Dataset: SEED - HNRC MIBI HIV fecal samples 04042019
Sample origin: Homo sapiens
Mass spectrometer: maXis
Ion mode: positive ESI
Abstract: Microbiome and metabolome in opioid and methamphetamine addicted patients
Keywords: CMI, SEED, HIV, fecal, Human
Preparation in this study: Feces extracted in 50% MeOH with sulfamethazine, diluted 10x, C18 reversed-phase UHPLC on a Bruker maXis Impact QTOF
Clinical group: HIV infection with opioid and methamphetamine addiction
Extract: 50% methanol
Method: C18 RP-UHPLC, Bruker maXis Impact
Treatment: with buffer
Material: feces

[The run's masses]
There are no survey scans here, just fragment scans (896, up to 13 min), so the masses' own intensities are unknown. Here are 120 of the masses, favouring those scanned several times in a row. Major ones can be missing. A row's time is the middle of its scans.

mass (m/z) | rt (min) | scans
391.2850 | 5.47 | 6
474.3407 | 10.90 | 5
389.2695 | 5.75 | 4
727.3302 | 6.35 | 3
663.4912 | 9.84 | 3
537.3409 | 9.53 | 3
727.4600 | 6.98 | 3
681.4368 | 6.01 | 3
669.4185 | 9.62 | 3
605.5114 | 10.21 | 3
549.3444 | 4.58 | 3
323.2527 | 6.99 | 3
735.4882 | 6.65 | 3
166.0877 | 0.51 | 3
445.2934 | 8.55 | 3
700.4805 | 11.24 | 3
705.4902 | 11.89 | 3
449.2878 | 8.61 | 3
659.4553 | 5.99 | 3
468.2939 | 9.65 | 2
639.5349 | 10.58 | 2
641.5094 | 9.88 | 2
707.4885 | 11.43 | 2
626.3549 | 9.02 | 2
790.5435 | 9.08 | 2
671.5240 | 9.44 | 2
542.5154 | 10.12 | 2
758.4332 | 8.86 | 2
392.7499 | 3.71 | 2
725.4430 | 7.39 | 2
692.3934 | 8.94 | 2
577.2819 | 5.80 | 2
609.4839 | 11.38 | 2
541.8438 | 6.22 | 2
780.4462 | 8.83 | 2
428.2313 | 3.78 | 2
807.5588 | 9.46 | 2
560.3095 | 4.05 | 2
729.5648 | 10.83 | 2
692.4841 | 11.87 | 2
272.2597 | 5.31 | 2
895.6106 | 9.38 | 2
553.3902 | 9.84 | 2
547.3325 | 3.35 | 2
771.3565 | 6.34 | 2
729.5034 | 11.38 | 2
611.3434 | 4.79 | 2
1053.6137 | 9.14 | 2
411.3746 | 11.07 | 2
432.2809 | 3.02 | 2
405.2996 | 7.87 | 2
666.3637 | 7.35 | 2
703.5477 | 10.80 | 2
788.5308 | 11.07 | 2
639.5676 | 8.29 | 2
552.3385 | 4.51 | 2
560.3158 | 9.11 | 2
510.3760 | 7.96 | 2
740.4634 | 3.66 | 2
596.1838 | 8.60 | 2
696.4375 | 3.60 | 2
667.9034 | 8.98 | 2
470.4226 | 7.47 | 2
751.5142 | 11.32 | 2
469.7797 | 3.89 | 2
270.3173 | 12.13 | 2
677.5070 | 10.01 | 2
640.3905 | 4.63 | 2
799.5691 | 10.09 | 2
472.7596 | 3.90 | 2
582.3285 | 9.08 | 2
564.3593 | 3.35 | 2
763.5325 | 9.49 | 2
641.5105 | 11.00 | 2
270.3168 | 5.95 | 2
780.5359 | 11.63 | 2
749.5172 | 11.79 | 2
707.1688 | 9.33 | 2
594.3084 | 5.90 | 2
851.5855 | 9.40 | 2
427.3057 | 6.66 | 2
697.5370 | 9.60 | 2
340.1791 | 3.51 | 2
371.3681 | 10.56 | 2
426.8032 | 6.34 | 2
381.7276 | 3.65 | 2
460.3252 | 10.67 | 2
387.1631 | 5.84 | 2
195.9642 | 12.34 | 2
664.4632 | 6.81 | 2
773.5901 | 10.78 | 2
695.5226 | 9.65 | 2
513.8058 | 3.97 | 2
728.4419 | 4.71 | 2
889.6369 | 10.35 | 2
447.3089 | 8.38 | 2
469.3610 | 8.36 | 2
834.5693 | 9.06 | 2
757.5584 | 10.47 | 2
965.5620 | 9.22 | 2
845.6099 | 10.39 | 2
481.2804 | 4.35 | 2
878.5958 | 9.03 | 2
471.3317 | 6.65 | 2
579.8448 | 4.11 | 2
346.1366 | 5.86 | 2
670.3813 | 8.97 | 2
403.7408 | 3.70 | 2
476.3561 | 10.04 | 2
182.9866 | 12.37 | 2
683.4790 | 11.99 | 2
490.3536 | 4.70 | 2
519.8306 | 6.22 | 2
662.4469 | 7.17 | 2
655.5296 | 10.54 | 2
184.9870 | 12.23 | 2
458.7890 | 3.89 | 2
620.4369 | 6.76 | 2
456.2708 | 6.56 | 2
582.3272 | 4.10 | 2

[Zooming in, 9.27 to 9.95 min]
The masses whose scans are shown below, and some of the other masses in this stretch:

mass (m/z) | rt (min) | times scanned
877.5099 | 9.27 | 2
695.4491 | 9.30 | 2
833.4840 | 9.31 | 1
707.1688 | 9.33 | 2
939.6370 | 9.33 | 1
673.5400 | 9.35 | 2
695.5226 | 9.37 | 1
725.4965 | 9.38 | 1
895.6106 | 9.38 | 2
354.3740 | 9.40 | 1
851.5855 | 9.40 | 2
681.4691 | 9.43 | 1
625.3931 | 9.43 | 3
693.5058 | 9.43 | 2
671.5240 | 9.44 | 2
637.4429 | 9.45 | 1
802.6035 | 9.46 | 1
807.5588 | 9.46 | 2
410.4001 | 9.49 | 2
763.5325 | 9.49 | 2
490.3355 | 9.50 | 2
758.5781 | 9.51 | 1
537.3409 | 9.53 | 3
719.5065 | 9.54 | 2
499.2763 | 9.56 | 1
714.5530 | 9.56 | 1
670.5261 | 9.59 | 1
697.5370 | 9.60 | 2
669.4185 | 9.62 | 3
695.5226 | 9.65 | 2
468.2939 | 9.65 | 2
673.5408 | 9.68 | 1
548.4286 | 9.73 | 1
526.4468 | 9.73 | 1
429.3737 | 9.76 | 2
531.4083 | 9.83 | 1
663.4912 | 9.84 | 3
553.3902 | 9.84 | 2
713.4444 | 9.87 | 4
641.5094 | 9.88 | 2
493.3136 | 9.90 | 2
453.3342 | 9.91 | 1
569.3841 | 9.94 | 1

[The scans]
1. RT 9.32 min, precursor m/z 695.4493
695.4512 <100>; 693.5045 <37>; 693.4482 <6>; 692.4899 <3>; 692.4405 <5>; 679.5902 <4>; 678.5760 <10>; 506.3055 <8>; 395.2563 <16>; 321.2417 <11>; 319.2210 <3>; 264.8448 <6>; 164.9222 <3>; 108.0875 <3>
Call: Tentative composition C40H64NaO8+. A better scan would help confirm this.

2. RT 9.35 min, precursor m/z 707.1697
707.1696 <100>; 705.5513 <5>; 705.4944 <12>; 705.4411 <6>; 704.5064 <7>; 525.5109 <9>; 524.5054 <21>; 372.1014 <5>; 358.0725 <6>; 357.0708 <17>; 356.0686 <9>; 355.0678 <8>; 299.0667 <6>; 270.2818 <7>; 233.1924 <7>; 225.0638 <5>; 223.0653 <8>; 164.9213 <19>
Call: Likely siloxane background ion. A better scan would help confirm this. Estimated probability 0.93.

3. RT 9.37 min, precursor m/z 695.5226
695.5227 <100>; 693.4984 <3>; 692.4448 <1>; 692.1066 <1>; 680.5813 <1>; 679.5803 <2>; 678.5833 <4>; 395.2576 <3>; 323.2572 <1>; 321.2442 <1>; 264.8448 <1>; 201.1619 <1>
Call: Tentative composition C42H72NaO6+. A better scan would help confirm this.

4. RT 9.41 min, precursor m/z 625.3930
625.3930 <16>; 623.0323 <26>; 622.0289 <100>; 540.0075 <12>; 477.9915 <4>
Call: The ion is C32H58NaO10+. Another ion of the same compound would help confirm this. Some main peaks are unassigned, so the spectrum may be mixed.

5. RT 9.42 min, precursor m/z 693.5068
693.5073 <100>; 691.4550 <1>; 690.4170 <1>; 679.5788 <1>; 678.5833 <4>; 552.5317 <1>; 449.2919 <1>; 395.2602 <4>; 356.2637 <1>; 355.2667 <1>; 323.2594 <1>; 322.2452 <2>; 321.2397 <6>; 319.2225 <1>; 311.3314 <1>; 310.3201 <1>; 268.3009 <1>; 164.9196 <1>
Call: The ion is C42H70NaO6+. Another ion of the same compound would help confirm this.

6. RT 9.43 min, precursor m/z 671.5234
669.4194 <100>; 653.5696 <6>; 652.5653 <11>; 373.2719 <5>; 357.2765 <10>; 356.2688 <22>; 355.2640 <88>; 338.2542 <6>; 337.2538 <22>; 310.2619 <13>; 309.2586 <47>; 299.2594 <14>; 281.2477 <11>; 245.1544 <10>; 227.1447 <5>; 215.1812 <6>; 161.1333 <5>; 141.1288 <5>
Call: C42H71O6+; most likely C42H70O6 as [M+H]+. No structure assigned. Estimated probability 0.91.

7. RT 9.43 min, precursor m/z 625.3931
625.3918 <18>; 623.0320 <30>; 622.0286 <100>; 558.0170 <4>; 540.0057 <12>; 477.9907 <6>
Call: The ion is C32H58NaO10+. Another ion of the same compound would help confirm this. Some main peaks are unassigned, so the spectrum may be mixed.

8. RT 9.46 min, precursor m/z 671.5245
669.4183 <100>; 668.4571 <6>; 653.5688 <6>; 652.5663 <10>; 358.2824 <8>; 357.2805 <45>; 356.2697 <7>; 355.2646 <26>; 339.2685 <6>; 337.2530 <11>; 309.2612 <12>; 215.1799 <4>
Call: The ion is C42H71O6+. A better scan would help confirm this.

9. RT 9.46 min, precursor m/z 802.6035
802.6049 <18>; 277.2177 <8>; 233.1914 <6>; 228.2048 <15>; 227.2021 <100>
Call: [M+NH4]+ of C44H80O11; probably CCCCCCCCCCCC(=O)OCCOCCOCCOCCOCCOCCOCCOCCOCCOc1ccc(CCCCCCCC)cc1 or a near isomer. Estimated probability 0.75. Class: Benzene and substituted derivatives.

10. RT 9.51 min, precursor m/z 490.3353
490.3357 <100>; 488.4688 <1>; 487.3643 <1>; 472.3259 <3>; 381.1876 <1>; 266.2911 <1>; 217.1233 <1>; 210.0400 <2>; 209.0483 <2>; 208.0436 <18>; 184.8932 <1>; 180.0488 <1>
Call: Mass differences fit H2O to 472.3259. Candidate ion formulas, none certain: C29H48NO3S+ 0.42. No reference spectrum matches.

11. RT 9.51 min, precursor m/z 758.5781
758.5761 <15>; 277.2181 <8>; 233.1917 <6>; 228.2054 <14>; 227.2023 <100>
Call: [M+NH4]+ of C42H76O10; probably CCCCCCCCCCCC(=O)OCCOCCOCCOCCOCCOCCOCCOCCOc1ccc(CCCCCCCC)cc1 or a near isomer. Estimated probability 0.76.

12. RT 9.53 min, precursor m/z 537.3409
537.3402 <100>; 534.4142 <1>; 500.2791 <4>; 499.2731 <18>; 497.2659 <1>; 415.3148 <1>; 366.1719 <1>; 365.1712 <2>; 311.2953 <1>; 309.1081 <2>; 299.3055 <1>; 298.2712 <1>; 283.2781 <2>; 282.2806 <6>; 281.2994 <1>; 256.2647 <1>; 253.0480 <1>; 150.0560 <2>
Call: Tentative composition C28H50NaO8+. Another ion of the same compound would help confirm this.

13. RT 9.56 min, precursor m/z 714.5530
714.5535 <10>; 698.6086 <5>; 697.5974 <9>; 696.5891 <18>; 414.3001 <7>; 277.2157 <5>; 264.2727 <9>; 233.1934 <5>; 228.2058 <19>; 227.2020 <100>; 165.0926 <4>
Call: Tentatively CCCCCCCCCCCC(=O)OCCOCCOCCOCCOCCOCCOCCOc1ccc(CCCCCCCC)cc1 or a related isomer (C40H72O9, [M+NH4]+). Estimated probability 0.68.

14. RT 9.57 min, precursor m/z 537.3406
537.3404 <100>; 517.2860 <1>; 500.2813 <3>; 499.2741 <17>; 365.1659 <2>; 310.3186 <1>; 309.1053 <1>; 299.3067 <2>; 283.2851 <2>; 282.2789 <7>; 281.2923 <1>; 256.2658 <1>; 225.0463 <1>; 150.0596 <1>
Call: Tentative composition C28H50NaO8+. Another ion of the same compound would help confirm this.

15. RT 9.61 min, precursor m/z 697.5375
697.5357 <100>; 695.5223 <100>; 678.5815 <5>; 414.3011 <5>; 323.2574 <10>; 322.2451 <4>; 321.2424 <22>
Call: Candidate ion formulas, none certain: C39H73N2O8+ 0.10. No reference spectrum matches.

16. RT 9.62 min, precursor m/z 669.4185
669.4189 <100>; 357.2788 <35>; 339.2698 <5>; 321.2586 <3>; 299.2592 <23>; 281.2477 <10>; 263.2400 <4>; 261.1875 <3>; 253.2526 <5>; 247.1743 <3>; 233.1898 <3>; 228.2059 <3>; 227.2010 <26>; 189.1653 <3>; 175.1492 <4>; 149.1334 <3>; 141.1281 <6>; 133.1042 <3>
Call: Small ions: 149.1334 C11H17+. No formula scored well. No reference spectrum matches.

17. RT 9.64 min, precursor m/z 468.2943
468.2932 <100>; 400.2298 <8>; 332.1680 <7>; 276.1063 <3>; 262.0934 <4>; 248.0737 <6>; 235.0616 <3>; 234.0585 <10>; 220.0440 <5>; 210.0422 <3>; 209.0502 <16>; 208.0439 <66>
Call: Candidate ion formulas, none certain: C23H43NNaO7+ 0.11. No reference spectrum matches.

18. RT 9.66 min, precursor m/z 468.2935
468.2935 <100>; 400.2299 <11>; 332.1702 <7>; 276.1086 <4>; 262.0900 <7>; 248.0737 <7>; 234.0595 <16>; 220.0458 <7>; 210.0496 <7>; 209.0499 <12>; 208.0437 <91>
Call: Candidate ion formulas, none certain: C22H47NO5PS+ 0.21. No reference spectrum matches.

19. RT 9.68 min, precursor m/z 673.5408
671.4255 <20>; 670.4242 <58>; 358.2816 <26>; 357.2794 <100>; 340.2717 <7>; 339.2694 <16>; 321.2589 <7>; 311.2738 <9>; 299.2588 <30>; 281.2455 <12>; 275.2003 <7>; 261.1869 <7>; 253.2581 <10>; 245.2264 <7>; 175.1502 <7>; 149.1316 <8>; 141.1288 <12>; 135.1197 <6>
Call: Tentatively CCCCCCCCC=CCCCCCCCC(=O)OC1CCC2(C)C(C1)CC(O)C1C2CC(O)C2(C)C(C(C)CCC(=O)O)CCC12 or a related isomer (C42H72O6, [M+H]+). Estimated probability 0.57.

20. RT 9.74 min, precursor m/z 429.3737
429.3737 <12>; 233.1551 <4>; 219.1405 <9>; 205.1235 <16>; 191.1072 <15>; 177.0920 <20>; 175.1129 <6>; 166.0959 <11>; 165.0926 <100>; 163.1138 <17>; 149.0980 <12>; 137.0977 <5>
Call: C29H49O2+; most likely C29H48O2 as [M+H]+. No structure assigned. Estimated probability 0.73.

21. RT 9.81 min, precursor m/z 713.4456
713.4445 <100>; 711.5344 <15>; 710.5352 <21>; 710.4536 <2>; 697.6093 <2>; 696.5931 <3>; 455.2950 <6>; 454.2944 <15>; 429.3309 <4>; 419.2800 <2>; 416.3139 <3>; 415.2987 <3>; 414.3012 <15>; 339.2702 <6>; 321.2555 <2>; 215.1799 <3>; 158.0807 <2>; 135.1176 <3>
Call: Small ions: 135.1176 C10H15+. No formula scored well. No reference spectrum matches.

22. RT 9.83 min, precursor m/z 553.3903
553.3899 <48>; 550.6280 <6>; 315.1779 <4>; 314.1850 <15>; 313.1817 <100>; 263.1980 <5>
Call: C30H58NaO5S+; most likely C30H58O5S as [M+Na]+. No structure assigned. Estimated probability 0.71.
Possible structures for C30H58O5S [M+Na]+ (probability):
Didodecyl 3,3'-sulphinylbispropionate, CCCCCCCCCCCCOC(=O)CC[S+]([O-])CCC(=O)OCCCCCCCCCCCC: 0.37
other: 0.63

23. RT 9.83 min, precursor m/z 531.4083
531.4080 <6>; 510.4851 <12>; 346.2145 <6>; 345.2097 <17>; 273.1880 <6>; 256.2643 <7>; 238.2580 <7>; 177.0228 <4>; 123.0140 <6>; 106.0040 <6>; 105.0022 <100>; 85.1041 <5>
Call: Comes out with scan 22, and together they fit one molecule, C30H58O5S, as [M+Na]+ there and [M+H]+ here. Tentatively Didodecyl 3,3'-sulphinylbispropionate, CCCCCCCCCCCCOC(=O)CC[S+]([O-])CCC(=O)OCCCCCCCCCCCC or a related isomer (C30H58O5S, [M+H]+). A better scan would help confirm this. Estimated probability 0.52.

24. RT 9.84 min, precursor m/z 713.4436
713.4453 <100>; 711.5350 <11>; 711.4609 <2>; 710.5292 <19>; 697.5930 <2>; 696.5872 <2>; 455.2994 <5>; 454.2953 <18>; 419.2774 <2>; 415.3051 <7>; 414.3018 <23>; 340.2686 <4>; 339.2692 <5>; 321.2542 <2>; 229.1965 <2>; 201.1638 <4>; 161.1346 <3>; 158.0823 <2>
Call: Tentative composition C36H66NaO12+. Another ion of the same compound would help confirm this. Estimated probability 0.63.

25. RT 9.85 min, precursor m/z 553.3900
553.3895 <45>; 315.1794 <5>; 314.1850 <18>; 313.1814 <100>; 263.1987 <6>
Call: Appears at about the same time as scan 23, and together they fit one molecule, C30H58O5S, as [M+H]+ there and [M+Na]+ here. That would make the ion C30H58NaO5S+.
Possible structures for C30H58O5S [M+Na]+ (probability):
Didodecyl 3,3'-sulphinylbispropionate, CCCCCCCCCCCCOC(=O)CC[S+]([O-])CCC(=O)OCCCCCCCCCCCC: 0.37
other: 0.63

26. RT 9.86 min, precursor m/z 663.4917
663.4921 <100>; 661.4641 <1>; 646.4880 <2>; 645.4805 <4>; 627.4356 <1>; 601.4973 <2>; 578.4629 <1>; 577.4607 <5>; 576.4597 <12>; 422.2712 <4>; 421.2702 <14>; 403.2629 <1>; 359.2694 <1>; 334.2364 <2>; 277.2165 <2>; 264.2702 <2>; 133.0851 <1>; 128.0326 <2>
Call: Tentatively Topostin D (D640), CCCCCCCCCCCCCC(CC(=O)NCC(=O)NC(CO)C(=O)O)OC(=O)CCCCCCCCCCCC(C)C or a related isomer (C36H68N2O7, [M+Na]+). Estimated probability 0.52.

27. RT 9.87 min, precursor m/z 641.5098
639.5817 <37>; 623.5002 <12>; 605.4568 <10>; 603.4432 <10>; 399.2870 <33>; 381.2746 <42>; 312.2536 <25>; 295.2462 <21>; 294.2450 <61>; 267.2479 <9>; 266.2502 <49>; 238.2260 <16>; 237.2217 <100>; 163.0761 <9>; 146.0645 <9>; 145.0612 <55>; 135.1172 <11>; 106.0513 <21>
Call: Comes out with scan 26, and together they fit one molecule, C36H68N2O7, as [M+Na]+ there and [M+H]+ here. That would make the ion C36H69N2O7+.
Possible structures for C36H68N2O7 [M+H]+ (probability):
Topostin D (D640), CCCCCCCCCCCCCC(CC(=O)NCC(=O)NC(CO)C(=O)O)OC(=O)CCCCCCCCCCCC(C)C: 0.21
CC(C)CCCCCCCCCCCC(=O)OC(CCCCCCCCCCC(C)C)CC(=O)NCC(=O)NC(CO)C(=O)O: 0.20
NAGlySer 15:0/16:0, CCCCCCCCCCCCCCC(=O)OC(CCCCCCCC)CCCCCCC(=O)NCC(=O)NC(CO)C(=O)O: 0.13
other: 0.46

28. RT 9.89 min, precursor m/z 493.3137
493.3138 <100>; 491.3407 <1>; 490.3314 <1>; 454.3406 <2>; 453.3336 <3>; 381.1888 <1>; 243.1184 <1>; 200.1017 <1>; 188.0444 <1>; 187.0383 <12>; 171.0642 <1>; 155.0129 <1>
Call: [M+Na]+ of C26H46O7; best candidate, uncertain: CC(C)(C)CC(C)(C)c1ccc(OCCOCCOCCOCCOCCOCCO)cc1. Another ion of the same compound would help confirm this. Estimated probability 0.53.

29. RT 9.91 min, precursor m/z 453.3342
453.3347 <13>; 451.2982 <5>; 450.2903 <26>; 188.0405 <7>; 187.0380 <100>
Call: Tentative composition C28H46NaO3+. Estimated probability 0.58.
Possible structures for C28H46O3 [M+Na]+ (probability):
Cc1c(O)cc2c(c1C=O)OC(C)(CCCC(C)CCCC(C)CCCC(C)C)CC2: 0.11
Cc1cc(O)c(C=O)c2c1OC(C)(CCCC(C)CCCC(C)CCCC(C)C)CC2: 0.10
CC(=O)c1c(O)ccc2c1OC(C)(CCCC(C)CCCC(C)CCCC(C)C)CC2: 0.06
CC(=O)c1cc2c(cc1O)OC(C)(CCCC(C)CCCC(C)CCCC(C)C)CC2: 0.04
other: 0.69

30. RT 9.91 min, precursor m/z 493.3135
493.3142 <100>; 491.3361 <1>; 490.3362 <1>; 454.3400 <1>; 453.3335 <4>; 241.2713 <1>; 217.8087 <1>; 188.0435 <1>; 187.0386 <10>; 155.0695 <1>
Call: C26H46NaO7+; most likely C26H46O7 as [M+Na]+. No structure assigned. Another ion of the same compound would help confirm this. Estimated probability 0.77.

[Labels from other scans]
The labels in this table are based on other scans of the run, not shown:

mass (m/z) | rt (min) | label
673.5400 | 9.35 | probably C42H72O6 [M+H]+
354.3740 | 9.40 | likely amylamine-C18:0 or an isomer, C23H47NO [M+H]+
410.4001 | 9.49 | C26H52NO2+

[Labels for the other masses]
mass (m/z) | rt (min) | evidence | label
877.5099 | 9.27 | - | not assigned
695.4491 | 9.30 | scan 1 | tentatively C40H64NaO8+
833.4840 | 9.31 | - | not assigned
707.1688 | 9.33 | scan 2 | probably a siloxane background ion
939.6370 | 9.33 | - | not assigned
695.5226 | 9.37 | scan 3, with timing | probably [M+Na]+ of the molecule that gives 673.5400 (C42H72O6)
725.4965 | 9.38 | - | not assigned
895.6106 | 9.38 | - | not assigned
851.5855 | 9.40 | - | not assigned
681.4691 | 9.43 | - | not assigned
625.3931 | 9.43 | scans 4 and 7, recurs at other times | probably C32H58NaO10+ (the spectrum may be mixed) (perhaps background, or a peak's tail)
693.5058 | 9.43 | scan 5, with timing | probably [M+Na]+ of the molecule that gives 671.5240 (C42H70O6)
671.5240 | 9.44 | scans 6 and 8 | probably C42H70O6 [M+H]+
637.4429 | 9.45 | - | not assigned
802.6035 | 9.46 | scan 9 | likely CCCCCCCCCCCC(=O)OCCOCCOCCOCCOCCOCCOCCOCCOCCOc1ccc(CCCCCCCC)cc1 or an isomer, C44H80O11 [M+NH4]+, usually a lab contaminant
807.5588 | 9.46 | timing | probably [M+Na]+ of the molecule that gives 802.6035 (C44H80O11), usually a lab contaminant
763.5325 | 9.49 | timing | probably [M+Na]+ of the molecule that gives 758.5781 (C42H76O10), usually a lab contaminant
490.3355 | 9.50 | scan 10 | not assigned
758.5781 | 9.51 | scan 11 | likely CCCCCCCCCCCC(=O)OCCOCCOCCOCCOCCOCCOCCOCCOc1ccc(CCCCCCCC)cc1 or an isomer, C42H76O10 [M+NH4]+, usually a lab contaminant
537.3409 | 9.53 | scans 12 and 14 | tentatively C28H50NaO8+
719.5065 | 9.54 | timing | probably [M+Na]+ of the molecule that gives 714.5530 (C40H72O9), usually a lab contaminant
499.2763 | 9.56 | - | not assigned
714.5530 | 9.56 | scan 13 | tentatively CCCCCCCCCCCC(=O)OCCOCCOCCOCCOCCOCCOCCOc1ccc(CCCCCCCC)cc1 or an isomer, C40H72O9 [M+NH4]+, usually a lab contaminant
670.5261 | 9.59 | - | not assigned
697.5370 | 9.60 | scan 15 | not assigned
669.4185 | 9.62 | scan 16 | not assigned
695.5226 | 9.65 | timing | probably [M+Na]+ of the molecule that gives 673.5408 (C42H72O6)
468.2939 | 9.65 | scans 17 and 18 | not assigned
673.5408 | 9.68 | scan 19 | tentatively CCCCCCCCC=CCCCCCCCC(=O)OC1CCC2(C)C(C1)CC(O)C1C2CC(O)C2(C)C(C(C)CCC(=O)O)CCC12 or an isomer, C42H72O6 [M+H]+
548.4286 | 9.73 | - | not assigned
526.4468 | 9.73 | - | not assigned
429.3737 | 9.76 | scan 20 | probably C29H48O2 [M+H]+
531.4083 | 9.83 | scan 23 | tentatively Didodecyl 3,3'-sulphinylbispropionate or an isomer, C30H58O5S [M+H]+, usually a lab contaminant
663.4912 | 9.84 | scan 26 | tentatively Topostin D (D640) or an isomer, C36H68N2O7 [M+Na]+
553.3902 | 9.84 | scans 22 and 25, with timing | probably [M+Na]+ of the molecule that gives 531.4083 (tentatively Didodecyl 3,3'-sulphinylbispropionate or an isomer), usually a lab contaminant
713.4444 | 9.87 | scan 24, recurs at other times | tentatively C36H66NaO12+ (perhaps background, or a peak's tail)
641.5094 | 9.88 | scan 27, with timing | probably [M+H]+ of the molecule that gives 663.4912 (tentatively Topostin D (D640) or an isomer)
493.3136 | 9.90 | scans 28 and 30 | tentatively CC(C)(C)CC(C)(C)c1ccc(OCCOCCOCCOCCOCCOCCO)cc1, C26H46O7 [M+Na]+, usually a lab contaminant
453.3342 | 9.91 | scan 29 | tentatively C28H46NaO3+
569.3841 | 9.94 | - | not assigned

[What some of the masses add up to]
- At 9.35 min, 2 masses probably come from one molecule, C42H72O6: 673.5400 [M+H]+ and 695.5226 [M+Na]+.
- At 9.44 min, 2 masses probably come from one molecule, C42H70O6: 671.5240 [M+H]+ and 693.5058 [M+Na]+.
- At 9.46 min, 2 masses probably come from one molecule, likely CCCCCCCCCCCC(=O)OCCOCCOCCOCCOCCOCCOCCOCCOCCOc1ccc(CCCCCCCC)cc1 or an isomer (C44H80O11), usually a lab contaminant: 802.6035 [M+NH4]+ and 807.5588 [M+Na]+.
- At 9.51 min, 2 masses probably come from one molecule, likely CCCCCCCCCCCC(=O)OCCOCCOCCOCCOCCOCCOCCOCCOc1ccc(CCCCCCCC)cc1 or an isomer (C42H76O10), usually a lab contaminant: 758.5781 [M+NH4]+ and 763.5325 [M+Na]+.
- At 9.56 min, 2 masses probably come from one molecule, tentatively CCCCCCCCCCCC(=O)OCCOCCOCCOCCOCCOCCOCCOc1ccc(CCCCCCCC)cc1 or an isomer (C40H72O9), usually a lab contaminant: 714.5530 [M+NH4]+ and 719.5065 [M+Na]+.
- At 9.68 min, 2 masses probably come from one molecule, tentatively CCCCCCCCC=CCCCCCCCC(=O)OC1CCC2(C)C(C1)CC(O)C1C2CC(O)C2(C)C(C(C)CCC(=O)O)CCC12 or an isomer (C42H72O6): 673.5408 [M+H]+ and 695.5226 [M+Na]+.
- At 9.83 min, 2 masses probably come from one molecule, tentatively Didodecyl 3,3'-sulphinylbispropionate or an isomer (C30H58O5S), usually a lab contaminant: 531.4083 [M+H]+ and 553.3902 [M+Na]+.
- At 9.84 min, 2 masses probably come from one molecule, tentatively Topostin D (D640) or an isomer (C36H68N2O7): 663.4912 [M+Na]+ and 641.5094 [M+H]+.